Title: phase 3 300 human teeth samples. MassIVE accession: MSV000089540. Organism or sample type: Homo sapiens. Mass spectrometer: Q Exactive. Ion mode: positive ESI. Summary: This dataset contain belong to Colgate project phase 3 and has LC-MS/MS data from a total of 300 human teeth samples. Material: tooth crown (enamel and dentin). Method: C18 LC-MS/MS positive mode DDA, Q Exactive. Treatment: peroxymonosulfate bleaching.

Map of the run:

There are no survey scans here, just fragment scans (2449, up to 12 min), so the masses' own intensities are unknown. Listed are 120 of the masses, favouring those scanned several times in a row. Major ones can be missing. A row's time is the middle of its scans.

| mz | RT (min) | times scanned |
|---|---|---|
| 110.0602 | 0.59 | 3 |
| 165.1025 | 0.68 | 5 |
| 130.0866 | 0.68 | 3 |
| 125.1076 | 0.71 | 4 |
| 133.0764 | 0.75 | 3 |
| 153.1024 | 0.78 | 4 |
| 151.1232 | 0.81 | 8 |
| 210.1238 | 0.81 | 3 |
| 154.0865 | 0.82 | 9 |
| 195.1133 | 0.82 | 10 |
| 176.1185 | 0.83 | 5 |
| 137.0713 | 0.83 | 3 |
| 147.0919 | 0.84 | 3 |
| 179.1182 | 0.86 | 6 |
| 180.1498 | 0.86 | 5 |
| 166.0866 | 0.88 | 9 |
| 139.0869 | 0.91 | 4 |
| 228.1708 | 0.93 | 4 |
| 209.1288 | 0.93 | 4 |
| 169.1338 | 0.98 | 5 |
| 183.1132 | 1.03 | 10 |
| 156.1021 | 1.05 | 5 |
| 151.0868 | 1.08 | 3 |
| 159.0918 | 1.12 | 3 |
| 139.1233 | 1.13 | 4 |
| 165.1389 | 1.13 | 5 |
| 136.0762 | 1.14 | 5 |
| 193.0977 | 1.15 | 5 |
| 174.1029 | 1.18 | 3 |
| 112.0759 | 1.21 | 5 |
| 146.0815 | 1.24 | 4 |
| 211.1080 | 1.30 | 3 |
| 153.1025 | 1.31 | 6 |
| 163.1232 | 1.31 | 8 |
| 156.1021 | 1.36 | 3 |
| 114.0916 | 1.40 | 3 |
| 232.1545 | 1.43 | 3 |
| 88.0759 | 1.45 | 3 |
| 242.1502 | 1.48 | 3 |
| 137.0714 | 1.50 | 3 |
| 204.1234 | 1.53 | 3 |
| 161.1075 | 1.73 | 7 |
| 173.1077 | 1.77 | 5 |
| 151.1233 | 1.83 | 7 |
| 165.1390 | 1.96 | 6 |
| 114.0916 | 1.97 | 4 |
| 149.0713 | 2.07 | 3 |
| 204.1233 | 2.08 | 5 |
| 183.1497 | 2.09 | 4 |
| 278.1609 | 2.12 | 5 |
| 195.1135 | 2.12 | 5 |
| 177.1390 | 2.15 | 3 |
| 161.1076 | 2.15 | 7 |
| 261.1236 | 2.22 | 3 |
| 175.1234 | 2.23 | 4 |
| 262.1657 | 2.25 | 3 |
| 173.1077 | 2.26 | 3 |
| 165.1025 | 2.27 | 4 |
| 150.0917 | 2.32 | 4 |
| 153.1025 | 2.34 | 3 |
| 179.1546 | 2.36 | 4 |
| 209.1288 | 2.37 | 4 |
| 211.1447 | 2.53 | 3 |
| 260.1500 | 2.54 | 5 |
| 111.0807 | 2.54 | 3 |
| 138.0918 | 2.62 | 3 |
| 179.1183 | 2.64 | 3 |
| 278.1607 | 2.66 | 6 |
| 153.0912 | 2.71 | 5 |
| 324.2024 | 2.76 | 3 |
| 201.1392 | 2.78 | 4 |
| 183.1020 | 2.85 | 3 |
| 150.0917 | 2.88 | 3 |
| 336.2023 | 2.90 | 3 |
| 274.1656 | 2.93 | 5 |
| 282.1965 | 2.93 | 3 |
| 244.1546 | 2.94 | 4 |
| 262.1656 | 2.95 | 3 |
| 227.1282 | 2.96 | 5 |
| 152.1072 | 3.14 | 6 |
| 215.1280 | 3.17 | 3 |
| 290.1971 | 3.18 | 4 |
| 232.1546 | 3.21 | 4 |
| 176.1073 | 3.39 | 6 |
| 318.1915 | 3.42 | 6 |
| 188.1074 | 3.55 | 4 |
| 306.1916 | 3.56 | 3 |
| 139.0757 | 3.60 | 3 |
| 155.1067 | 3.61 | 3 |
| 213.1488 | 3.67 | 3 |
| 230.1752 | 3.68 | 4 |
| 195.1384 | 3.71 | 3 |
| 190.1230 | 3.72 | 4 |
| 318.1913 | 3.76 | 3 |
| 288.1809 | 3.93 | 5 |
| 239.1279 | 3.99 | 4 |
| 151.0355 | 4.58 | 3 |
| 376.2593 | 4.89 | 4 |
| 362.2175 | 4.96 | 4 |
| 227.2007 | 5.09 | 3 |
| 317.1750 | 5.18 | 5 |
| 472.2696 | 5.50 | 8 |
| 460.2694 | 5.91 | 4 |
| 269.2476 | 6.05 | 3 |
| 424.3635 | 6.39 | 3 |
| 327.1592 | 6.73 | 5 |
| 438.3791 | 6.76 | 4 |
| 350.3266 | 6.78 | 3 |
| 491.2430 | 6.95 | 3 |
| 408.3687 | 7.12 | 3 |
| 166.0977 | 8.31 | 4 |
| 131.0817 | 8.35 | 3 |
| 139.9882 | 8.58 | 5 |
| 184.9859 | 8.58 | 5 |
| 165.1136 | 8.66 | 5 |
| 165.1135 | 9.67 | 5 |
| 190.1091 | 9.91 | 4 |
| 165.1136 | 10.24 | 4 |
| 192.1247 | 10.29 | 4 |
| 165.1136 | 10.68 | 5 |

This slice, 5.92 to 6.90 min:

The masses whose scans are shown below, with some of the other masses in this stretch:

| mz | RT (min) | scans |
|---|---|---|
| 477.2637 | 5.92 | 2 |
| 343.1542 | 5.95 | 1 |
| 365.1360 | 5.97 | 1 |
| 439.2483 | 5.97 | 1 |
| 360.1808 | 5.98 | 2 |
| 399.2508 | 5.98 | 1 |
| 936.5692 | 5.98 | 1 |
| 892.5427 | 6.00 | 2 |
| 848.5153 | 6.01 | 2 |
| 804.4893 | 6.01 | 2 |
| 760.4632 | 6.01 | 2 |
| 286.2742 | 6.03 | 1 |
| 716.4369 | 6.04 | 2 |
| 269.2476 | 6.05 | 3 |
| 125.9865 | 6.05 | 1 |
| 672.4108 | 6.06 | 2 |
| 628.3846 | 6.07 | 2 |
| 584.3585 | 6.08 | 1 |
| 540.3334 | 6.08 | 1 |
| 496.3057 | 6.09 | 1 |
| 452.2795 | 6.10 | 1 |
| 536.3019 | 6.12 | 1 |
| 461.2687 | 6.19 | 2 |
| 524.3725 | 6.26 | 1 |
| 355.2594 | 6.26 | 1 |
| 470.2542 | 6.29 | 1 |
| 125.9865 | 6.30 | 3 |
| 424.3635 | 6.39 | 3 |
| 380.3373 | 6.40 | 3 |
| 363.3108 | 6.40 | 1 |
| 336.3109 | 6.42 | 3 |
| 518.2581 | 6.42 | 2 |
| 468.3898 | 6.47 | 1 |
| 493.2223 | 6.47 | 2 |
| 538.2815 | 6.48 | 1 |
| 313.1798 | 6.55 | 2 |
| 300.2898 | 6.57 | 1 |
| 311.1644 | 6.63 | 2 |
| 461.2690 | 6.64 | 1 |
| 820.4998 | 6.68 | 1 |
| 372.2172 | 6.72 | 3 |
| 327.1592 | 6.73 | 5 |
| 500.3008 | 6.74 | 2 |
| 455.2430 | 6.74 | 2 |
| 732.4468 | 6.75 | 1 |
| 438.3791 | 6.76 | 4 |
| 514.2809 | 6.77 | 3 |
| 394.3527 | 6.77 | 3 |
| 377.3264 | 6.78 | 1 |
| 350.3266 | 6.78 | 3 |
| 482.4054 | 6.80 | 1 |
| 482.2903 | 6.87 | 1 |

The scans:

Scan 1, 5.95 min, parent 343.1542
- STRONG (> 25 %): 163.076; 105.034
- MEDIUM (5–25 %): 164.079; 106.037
Tentatively Di(propylene glycol) dibenzoate, CC(COCC(C)OC(=O)c1ccccc1)OC(=O)c1ccccc1 (C20H22O5, [M+H]+). Class: Benzene and substituted derivatives.
Peak formulas, by exact mass:
  105.034: C7H5O+
  163.076: C10H11O2+
Chance of each structure for C20H22O5 [M+H]+:
  Di(propylene glycol) dibenzoate, CC(COCC(C)OC(=O)c1ccccc1)OC(=O)c1ccccc1, p=0.61
  2-(2-benzoyloxypropoxy)propyl benzoate, CC(COC(=O)c1ccccc1)OCC(C)OC(=O)c1ccccc1, p=0.11
  3-(3-benzoyloxypropoxy)propyl benzoate, O=C(OCCCOCCCOC(=O)c1ccccc1)c1ccccc1, p=0.10
  2-(1-benzoyloxypropan-2-yloxy)propyl benzoate, CC(COC(=O)c1ccccc1)OC(C)COC(=O)c1ccccc1, p=0.09
  none of these, p=0.09

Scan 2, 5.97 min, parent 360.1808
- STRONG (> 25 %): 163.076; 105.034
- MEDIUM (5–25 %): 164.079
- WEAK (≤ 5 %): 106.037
Comes out with scan 1, and together they fit one molecule, C20H22O5, as [M+H]+ there and [M+NH4]+ here. Tentatively Di(propylene glycol) dibenzoate, CC(COCC(C)OC(=O)c1ccccc1)OC(=O)c1ccccc1 (C20H22O5, [M+NH4]+). Class: Benzene and substituted derivatives.
Peak formulas, by exact mass:
  105.034: C7H5O+
  163.076: C10H11O2+
Chance of each structure for C20H22O5 [M+NH4]+:
  Di(propylene glycol) dibenzoate, CC(COCC(C)OC(=O)c1ccccc1)OC(=O)c1ccccc1, p=0.63
  2-(2-benzoyloxypropoxy)propyl benzoate, CC(COC(=O)c1ccccc1)OCC(C)OC(=O)c1ccccc1, p=0.14
  2-(1-benzoyloxypropan-2-yloxy)propyl benzoate, CC(COC(=O)c1ccccc1)OC(C)COC(=O)c1ccccc1, p=0.06
  3-(3-benzoyloxypropoxy)propyl benzoate, O=C(OCCCOCCCOC(=O)c1ccccc1)c1ccccc1, p=0.04
  none of these, p=0.13

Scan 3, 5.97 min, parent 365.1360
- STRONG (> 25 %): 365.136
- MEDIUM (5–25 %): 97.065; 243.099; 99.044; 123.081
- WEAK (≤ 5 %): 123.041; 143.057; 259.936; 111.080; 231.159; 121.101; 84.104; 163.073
Elutes with scan 1, and the two masses fit one molecule, C20H22O5, as [M+H]+ there and [M+Na]+ here. That would make the ion C20H22NaO5+.
Peak formulas, by exact mass:
  97.065: C6H9O+
  99.044: C5H7O2+
  111.080: C7H11O+
  121.101: C9H13+
  123.041: C5H8NaO2+
  123.081: C8H11O+
  163.073: C8H12NaO2+
  243.099: C13H16NaO3+
  365.136: C20H22NaO5+ (precursor)
Chance of each structure for C20H22O5 [M+Na]+:
  CCOc1cc2c(cc1OCC)C(c1ccc(OC)cc1)OC(=O)C2, p=0.07
  COc1ccc(C2CC(=O)c3c(oc(C(=O)OC(C)C)c3C)C2)cc1, p=0.05
  none of these, p=0.88

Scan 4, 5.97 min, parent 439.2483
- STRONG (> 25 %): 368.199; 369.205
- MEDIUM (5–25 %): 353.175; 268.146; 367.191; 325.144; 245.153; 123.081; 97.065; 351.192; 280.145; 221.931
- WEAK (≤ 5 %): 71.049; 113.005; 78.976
Best ion formula, uncertain: C27H35O5+.
Peak formulas, by exact mass:
  71.049: C4H7O+
  97.065: C6H9O+
  123.081: C8H11O+
  268.146: C18H20O2+•
  325.144: C20H21O4+
  353.175: C22H25O4+
  367.191: C23H27O4+
  368.199: C23H28O4+•
Chance of each structure for C27H34O5 [M+H]+:
  CC(=O)C12OC(C)(c3ccco3)OC1CC1C3CCC4=CC(=O)CCC4(C)C3CCC12C, p=0.46
  none of these, p=0.54

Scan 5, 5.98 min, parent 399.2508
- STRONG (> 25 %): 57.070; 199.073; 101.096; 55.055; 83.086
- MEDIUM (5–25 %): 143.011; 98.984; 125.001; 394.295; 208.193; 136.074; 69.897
Tri(butoxyethyl)phosphate, C18H39O7P, [M+H]+, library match (level 2). SMILES CCCCOCCOP(=O)(OCCOCCCC)OCCOCCCC. (Organic acids and derivatives / Organic phosphoric acids and derivatives).
Peak formulas, by exact mass:
  55.055: C4H7+
  57.070: C4H9+
  83.086: C6H11+
  98.984: H4O4P+
  101.096: C6H13O+
  125.001: C2H6O4P+
  143.011: C2H8O5P+
  199.073: C6H16O5P+

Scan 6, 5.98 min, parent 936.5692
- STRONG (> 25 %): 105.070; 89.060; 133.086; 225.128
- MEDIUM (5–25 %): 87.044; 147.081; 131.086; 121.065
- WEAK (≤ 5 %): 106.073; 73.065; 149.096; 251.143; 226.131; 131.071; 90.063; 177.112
Best ion formula, uncertain: C50H82NO15+.
Peak formulas, by exact mass:
  87.044: C4H7O2+
  89.060: C4H9O2+
  105.070: C8H9+
  121.065: C8H9O+
  131.086: C10H11+
  133.086: C6H13O3+
  147.081: C10H11O+
  225.128: C16H17O+

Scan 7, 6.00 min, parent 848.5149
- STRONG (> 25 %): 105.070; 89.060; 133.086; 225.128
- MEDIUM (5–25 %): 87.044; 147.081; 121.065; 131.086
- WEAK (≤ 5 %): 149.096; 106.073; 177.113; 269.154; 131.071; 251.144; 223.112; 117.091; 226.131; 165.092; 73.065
C46H74NO13+; most likely C46H70O13 as [M+NH4]+. No structure assigned.
Peak formulas, by exact mass:
  87.044: C4H7O2+
  105.070: C8H9+
  121.065: C8H9O+
  131.086: C10H11+
  147.081: C10H11O+
  149.096: C10H13O+
  225.128: C16H17O+
Chance of each structure for C46H70O13 [M+NH4]+:
  CC(OCCOCCOCCOCCOCCOCCOCCOCCOCCOCCOCCOCCOc1ccc(C(C)c2ccccc2)cc1)c1ccccc1 (in silico), p=0.11
  none of these, p=0.89

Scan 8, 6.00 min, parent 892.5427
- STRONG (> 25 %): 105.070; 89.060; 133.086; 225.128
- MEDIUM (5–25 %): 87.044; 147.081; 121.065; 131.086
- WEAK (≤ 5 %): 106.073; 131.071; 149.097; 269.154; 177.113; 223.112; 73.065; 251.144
C48H78NO14+; most likely C48H74O14 as [M+NH4]+. No structure assigned. Class: Benzene and substituted derivatives.
Peak formulas, by exact mass:
  87.044: C4H7O2+
  105.070: C8H9+
  121.065: C8H9O+
  131.086: C10H11+
  147.081: C10H11O+
  225.128: C16H17O+

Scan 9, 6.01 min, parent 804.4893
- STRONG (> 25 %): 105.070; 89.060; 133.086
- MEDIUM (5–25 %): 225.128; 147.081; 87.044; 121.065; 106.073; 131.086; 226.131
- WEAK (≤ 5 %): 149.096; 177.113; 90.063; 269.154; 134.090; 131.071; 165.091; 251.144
C44H70NO12+; most likely C44H66O12 as [M+NH4]+. No structure assigned.
Peak formulas, by exact mass:
  87.044: C4H7O2+
  105.070: C8H9+
  121.065: C8H9O+
  131.086: C10H11+
  147.081: C10H11O+
  149.096: C10H13O+
  225.128: C16H17O+

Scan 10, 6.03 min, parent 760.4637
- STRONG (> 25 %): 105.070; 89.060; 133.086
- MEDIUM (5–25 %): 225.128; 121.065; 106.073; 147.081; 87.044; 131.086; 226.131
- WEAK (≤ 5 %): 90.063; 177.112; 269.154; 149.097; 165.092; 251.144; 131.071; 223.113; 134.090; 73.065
Fragments with one fitting formula: 133.086 C6H13O3+, 131.086 C10H11+, 121.065 C8H9O+, 105.070 C8H9+, 89.060 C4H9O2+, 87.044 C4H7O2+. Possible markers: 133.086 (polyethylene glycol unit), 89.060 (polyethylene glycol unit). No confident formula. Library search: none.

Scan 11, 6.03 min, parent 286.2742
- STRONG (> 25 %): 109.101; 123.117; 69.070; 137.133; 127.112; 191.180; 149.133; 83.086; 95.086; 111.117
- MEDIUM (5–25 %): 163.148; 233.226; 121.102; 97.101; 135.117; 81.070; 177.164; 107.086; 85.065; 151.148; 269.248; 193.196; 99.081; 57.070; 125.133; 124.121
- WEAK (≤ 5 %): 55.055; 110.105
C17H36NO2+; most likely C17H32O2 as [M+NH4]+. No structure assigned.
Peak formulas, by exact mass:
  57.070: C4H9+
  69.070: C5H9+
  81.070: C6H9+
  83.086: C6H11+
  85.065: C5H9O+
  95.086: C7H11+
  97.101: C7H13+
  99.081: C6H11O+
  107.086: C8H11+
  109.101: C8H13+
  111.117: C8H15+
  121.102: C9H13+
  123.117: C9H15+
  125.133: C9H17+
  127.112: C8H15O+
  135.117: C10H15+
  137.133: C10H17+
  149.133: C11H17+
  151.148: C11H19+
  191.180: C14H23+
  193.196: C14H25+
  233.226: C17H29+
  269.248: C17H33O2+

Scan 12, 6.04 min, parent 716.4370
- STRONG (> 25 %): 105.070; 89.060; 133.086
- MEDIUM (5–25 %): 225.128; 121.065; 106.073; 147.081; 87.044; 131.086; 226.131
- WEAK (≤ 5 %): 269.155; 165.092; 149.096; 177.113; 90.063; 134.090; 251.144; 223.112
Best ion formula, uncertain: C40H62NO10+.
Peak formulas, by exact mass:
  87.044: C4H7O2+
  105.070: C8H9+
  121.065: C8H9O+
  131.086: C10H11+
  147.081: C10H11O+
  149.096: C10H13O+
  165.092: C10H13O2+
  225.128: C16H17O+
  269.155: C18H21O2+

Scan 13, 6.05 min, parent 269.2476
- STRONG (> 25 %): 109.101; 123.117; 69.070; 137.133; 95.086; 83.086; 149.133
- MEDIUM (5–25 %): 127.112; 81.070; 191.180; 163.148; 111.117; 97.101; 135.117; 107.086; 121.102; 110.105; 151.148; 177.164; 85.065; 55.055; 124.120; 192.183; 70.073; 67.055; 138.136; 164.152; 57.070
Appears at about the same time as scan 11, and together they fit one molecule, C17H32O2, as [M+NH4]+ there and [M+H]+ here. The ion is then C17H33O2+.
Peak formulas, by exact mass:
  55.055: C4H7+
  57.070: C4H9+
  67.055: C5H7+
  69.070: C5H9+
  81.070: C6H9+
  83.086: C6H11+
  85.065: C5H9O+
  95.086: C7H11+
  97.101: C7H13+
  107.086: C8H11+
  109.101: C8H13+
  111.117: C8H15+
  121.102: C9H13+
  123.117: C9H15+
  127.112: C8H15O+
  135.117: C10H15+
  137.133: C10H17+
  151.148: C11H19+
  191.180: C14H23+
Chance of each structure for C17H32O2 [M+H]+:
  CC(O)CC1C(C)(O)CCC2C(C)(C)CCCC21C, p=0.16
  none of these, p=0.84

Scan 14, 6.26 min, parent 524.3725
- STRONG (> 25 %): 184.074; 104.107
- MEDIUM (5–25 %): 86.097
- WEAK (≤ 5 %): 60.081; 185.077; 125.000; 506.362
Level 3: LPC 18:0 | C26H54NO7P | [M+H]+. Branching and the place of the chain on the backbone are not determined.
Peak formulas, by exact mass:
  86.097: C5H12N+
  104.107: C5H14NO+
  184.074: C5H15NO4P+

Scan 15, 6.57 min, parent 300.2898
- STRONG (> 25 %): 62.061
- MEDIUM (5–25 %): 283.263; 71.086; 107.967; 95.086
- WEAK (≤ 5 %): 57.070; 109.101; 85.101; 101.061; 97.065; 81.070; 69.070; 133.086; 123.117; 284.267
Neutral formula C18H37NO2 ([M+H]+); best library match Palmitoylethanolamide, SMILES CCCCCCCCCCCCCCCC(=O)NCCO. Lipid shorthand: NAE 16:0. Chain, branch and double-bond positions are not determined. Compound class: Carboximidic acids and derivatives.
Peak formulas, by exact mass:
  57.070: C4H9+
  62.061: C2H8NO+
  69.070: C5H9+
  71.086: C5H11+
  81.070: C6H9+
  85.101: C6H13+
  95.086: C7H11+
  109.101: C8H13+
  123.117: C9H15+
  283.263: C18H35O2+

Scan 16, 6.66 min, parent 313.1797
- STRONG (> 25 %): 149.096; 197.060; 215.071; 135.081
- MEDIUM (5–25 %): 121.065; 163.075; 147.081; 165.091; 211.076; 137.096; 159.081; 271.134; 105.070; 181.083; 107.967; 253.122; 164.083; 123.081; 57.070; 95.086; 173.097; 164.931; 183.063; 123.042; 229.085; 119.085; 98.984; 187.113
C20H25O3+; most likely C20H24O3 as [M+H]+. No structure assigned.
Peak formulas, by exact mass:
  57.070: C4H9+
  95.086: C7H11+
  105.070: C8H9+
  119.085: C9H11+
  121.065: C8H9O+
  123.081: C8H11O+
  135.081: C9H11O+
  137.096: C9H13O+
  147.081: C10H11O+
  149.096: C10H13O+
  159.081: C11H11O+
  163.075: C10H11O2+
  165.091: C10H13O2+
  173.097: C12H13O+
  187.113: C13H15O+
  197.060: C13H9O2+
  211.076: C14H11O2+
  215.071: C13H11O3+
  229.085: C14H13O3+
  253.122: C17H17O2+
  271.134: C17H19O3+

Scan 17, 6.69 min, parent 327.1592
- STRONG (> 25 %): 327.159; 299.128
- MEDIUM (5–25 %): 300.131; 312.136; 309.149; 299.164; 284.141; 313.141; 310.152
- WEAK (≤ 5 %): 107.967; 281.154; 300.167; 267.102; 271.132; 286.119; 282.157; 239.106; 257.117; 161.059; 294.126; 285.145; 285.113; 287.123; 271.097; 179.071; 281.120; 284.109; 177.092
C20H23O4+; most likely C20H22O4 as [M+H]+. No structure assigned.
Peak formulas, by exact mass:
  161.059: C10H9O2+
  239.106: C16H15O2+
  267.102: C17H15O3+
  271.132: C17H19O3+
  281.154: C19H21O2+
  284.141: C18H20O3+•
  285.113: C17H17O4+
  299.128: C18H19O4+
  299.164: C19H23O3+
  309.149: C20H21O3+
  312.136: C19H20O4+•
  327.159: C20H23O4+ (precursor)

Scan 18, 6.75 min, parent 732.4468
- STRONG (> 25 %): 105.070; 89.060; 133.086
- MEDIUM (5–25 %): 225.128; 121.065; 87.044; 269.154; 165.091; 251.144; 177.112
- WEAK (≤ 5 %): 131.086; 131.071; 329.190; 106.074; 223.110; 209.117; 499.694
Fragments with one fitting formula: 133.086 C6H13O3+, 121.065 C8H9O+, 105.070 C8H9+, 89.060 C4H9O2+, 87.044 C4H7O2+. Possible markers: 133.086 (polyethylene glycol unit), 89.060 (polyethylene glycol unit). No confident formula. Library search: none.

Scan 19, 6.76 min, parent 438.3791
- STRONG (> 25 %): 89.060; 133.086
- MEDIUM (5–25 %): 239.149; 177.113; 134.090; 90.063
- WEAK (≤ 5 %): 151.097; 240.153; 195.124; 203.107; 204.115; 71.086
C23H52NO6+; most likely C23H48O6 as [M+NH4]+. No structure assigned. Class: Organooxygen compounds.
Peak formulas, by exact mass:
  151.097: C6H15O4+
  239.149: C10H23O6+
Chance of each structure for C23H48O6 [M+NH4]+:
  2-[2-[2-[2-(2-tridecoxyethoxy)ethoxy]ethoxy]ethoxy]ethanol, CCCCCCCCCCCCCOCCOCCOCCOCCOCCO, p=0.13
  CCCCCCCCCCCC(C)OCCOCCOCCOCCOCCO (in silico), p=0.08
  CCCCCCCC(CCCCC)OCCOCCOCCOCCOCCO, p=0.03
  none of these, p=0.76

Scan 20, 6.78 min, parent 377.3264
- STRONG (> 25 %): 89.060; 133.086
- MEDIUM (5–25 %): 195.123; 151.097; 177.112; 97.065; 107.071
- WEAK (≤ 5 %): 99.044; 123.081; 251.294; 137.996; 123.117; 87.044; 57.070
C21H45O5+; most likely C21H44O5 as [M+H]+. No structure assigned. Class: Organooxygen compounds.
Peak formulas, by exact mass:
  97.065: C6H9O+
  99.044: C5H7O2+
  107.071: C4H11O3+
  151.097: C6H15O4+
  195.123: C8H19O5+
Chance of each structure for C21H44O5 [M+H]+:
  2-[2-[2-(2-tridecoxyethoxy)ethoxy]ethoxy]ethanol, CCCCCCCCCCCCCOCCOCCOCCOCCO, p=0.42
  none of these, p=0.58

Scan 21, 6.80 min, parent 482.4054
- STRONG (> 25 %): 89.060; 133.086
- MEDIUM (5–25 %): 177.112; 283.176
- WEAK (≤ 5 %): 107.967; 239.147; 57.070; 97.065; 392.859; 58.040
C25H56NO7+; most likely C25H52O7 as [M+NH4]+. No structure assigned. Class: Organooxygen compounds.
Peak formulas, by exact mass:
  283.176: C12H27O7+
Chance of each structure for C25H52O7 [M+NH4]+:
  CCCCCCCCCCCCCOCCOCCOCCOCCOCCOCCO, p=0.28
  CCCCCCCCCCCC(C)OCCOCCOCCOCCOCCOCCO (in silico), p=0.06
  none of these, p=0.66

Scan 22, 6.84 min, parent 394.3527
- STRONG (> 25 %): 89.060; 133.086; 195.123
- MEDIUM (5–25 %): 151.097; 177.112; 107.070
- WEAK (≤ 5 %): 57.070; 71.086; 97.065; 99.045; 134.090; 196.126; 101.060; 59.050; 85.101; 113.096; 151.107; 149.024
Elutes with scan 20, and the two masses fit one molecule, C21H44O5, as [M+H]+ there and [M+NH4]+ here. So this ion is probably C21H48NO5+.
Peak formulas, by exact mass:
  57.070: C4H9+
  71.086: C5H11+
  107.070: C4H11O3+
  151.097: C6H15O4+
  195.123: C8H19O5+
Chance of each structure for C21H44O5 [M+NH4]+:
  2-[2-[2-(2-tridecoxyethoxy)ethoxy]ethoxy]ethanol, CCCCCCCCCCCCCOCCOCCOCCOCCO, p=0.13
  2-[2-[2-(2-tridecan-7-yloxyethoxy)ethoxy]ethoxy]ethanol, CCCCCCC(CCCCCC)OCCOCCOCCOCCO, p=0.06
  CCCCCCCCCCCC(C)OCCOCCOCCOCCO (in silico), p=0.04
  none of these, p=0.77

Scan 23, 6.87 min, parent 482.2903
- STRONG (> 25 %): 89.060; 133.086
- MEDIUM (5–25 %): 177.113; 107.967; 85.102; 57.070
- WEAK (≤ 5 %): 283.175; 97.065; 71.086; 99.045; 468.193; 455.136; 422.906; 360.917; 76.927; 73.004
Fragments with one fitting formula: 133.086 C6H13O3+, 89.060 C4H9O2+, 85.102 C6H13+, 57.070 C4H9+. Possible markers: 133.086 (polyethylene glycol unit), 89.060 (polyethylene glycol unit). No confident formula. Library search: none.

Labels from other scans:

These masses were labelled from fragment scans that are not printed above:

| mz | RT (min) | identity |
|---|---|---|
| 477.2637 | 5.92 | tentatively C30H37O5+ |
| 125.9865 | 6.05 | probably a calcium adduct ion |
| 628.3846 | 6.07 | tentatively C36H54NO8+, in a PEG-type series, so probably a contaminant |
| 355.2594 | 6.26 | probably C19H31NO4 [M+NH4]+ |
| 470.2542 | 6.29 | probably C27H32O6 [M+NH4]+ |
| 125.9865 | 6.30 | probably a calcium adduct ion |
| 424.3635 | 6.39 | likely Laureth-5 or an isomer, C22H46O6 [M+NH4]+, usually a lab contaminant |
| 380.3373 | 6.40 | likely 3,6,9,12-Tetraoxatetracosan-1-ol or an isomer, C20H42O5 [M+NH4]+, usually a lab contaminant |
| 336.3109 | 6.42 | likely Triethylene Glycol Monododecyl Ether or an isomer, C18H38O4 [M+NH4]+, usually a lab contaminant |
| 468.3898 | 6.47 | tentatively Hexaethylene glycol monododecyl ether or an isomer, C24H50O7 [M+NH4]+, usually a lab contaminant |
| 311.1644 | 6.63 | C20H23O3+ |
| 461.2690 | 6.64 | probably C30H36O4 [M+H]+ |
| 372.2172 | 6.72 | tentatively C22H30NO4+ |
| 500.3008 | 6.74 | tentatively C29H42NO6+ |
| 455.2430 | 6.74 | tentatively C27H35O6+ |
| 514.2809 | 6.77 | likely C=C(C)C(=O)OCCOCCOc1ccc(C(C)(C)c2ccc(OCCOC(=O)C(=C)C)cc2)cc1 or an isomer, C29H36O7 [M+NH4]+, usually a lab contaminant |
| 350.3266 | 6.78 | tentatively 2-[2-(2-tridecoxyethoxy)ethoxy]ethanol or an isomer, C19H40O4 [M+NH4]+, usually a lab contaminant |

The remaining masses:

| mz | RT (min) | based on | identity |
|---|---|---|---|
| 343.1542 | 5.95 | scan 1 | tentatively Di(propylene glycol) dibenzoate, C20H22O5 [M+H]+, usually a lab contaminant |
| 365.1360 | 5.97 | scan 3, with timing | probably [M+Na]+ of the molecule that gives 343.1542 (tentatively Di(propylene glycol) dibenzoate), usually a lab contaminant |
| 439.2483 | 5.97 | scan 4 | tentatively C27H35O5+ |
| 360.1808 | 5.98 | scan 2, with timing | probably [M+NH4]+ of the molecule that gives 343.1542 (tentatively Di(propylene glycol) dibenzoate), usually a lab contaminant |
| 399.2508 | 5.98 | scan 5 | putatively Tri(butoxyethyl)phosphate, C18H39O7P [M+H]+, usually a lab contaminant |
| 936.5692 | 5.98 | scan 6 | tentatively C50H82NO15+, in a PEG-type series, so probably a contaminant |
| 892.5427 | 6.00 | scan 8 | probably C48H74O14 [M+NH4]+, in a PEG-type series, so probably a contaminant |
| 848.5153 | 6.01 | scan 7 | probably C46H70O13 [M+NH4]+, in a PEG-type series, so probably a contaminant |
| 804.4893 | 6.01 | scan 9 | probably C44H66O12 [M+NH4]+, in a PEG-type series, so probably a contaminant |
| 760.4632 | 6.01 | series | probably an ethoxylated polymer, in a series with steps of C2H4O |
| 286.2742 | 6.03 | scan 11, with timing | probably [M+NH4]+ of the molecule that gives 269.2476 (C17H32O2) |
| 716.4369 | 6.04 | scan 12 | tentatively C40H62NO10+, in a PEG-type series, so probably a contaminant |
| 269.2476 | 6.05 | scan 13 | probably C17H32O2 [M+H]+ |
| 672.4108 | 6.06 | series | probably an ethoxylated polymer, in a series with steps of C2H4O |
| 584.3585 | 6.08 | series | probably an ethoxylated polymer, in a series with steps of C2H4O |
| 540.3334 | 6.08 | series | probably an ethoxylated polymer, in a series with steps of C2H4O |
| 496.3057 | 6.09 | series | probably an ethoxylated polymer, in a series with steps of C2H4O |
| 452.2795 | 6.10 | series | probably an ethoxylated polymer, in a series with steps of C2H4O |
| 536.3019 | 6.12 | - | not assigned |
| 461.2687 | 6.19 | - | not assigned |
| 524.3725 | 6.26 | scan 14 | LPC 18:0, C26H54NO7P [M+H]+ |
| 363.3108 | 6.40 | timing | probably [M+H]+ of the molecule that gives 380.3373 (likely 3,6,9,12-Tetraoxatetracosan-1-ol or an isomer), usually a lab contaminant |
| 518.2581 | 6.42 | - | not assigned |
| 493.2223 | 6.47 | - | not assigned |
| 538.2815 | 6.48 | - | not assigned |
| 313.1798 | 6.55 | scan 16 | probably C20H24O3 [M+H]+ |
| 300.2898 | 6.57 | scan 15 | putatively Palmitoylethanolamide or an isomer, C18H37NO2 [M+H]+ |
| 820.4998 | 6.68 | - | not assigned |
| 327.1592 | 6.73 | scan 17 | probably C20H22O4 [M+H]+ |
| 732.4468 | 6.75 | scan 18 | not assigned |
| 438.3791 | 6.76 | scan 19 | probably C23H48O6 [M+NH4]+ |
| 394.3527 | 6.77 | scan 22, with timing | probably [M+NH4]+ of the molecule that gives 377.3264 (C21H44O5) |
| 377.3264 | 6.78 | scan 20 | probably C21H44O5 [M+H]+ |
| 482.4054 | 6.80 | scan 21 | probably C25H52O7 [M+NH4]+ |
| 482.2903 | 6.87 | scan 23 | not assigned |

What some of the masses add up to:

- At 5.95 min, 3 masses probably come from one molecule, tentatively Di(propylene glycol) dibenzoate (C20H22O5), usually a lab contaminant: 343.1542 [M+H]+, 365.1360 [M+Na]+ and 360.1808 [M+NH4]+.
- At 6.05 min, 2 masses probably come from one molecule, C17H32O2: 269.2476 [M+H]+ and 286.2742 [M+NH4]+.
- At 6.40 min, 2 masses probably come from one molecule, likely 3,6,9,12-Tetraoxatetracosan-1-ol or an isomer (C20H42O5), usually a lab contaminant: 380.3373 [M+NH4]+ and 363.3108 [M+H]+.
- At 6.78 min, 2 masses probably come from one molecule, C21H44O5: 377.3264 [M+H]+ and 394.3527 [M+NH4]+.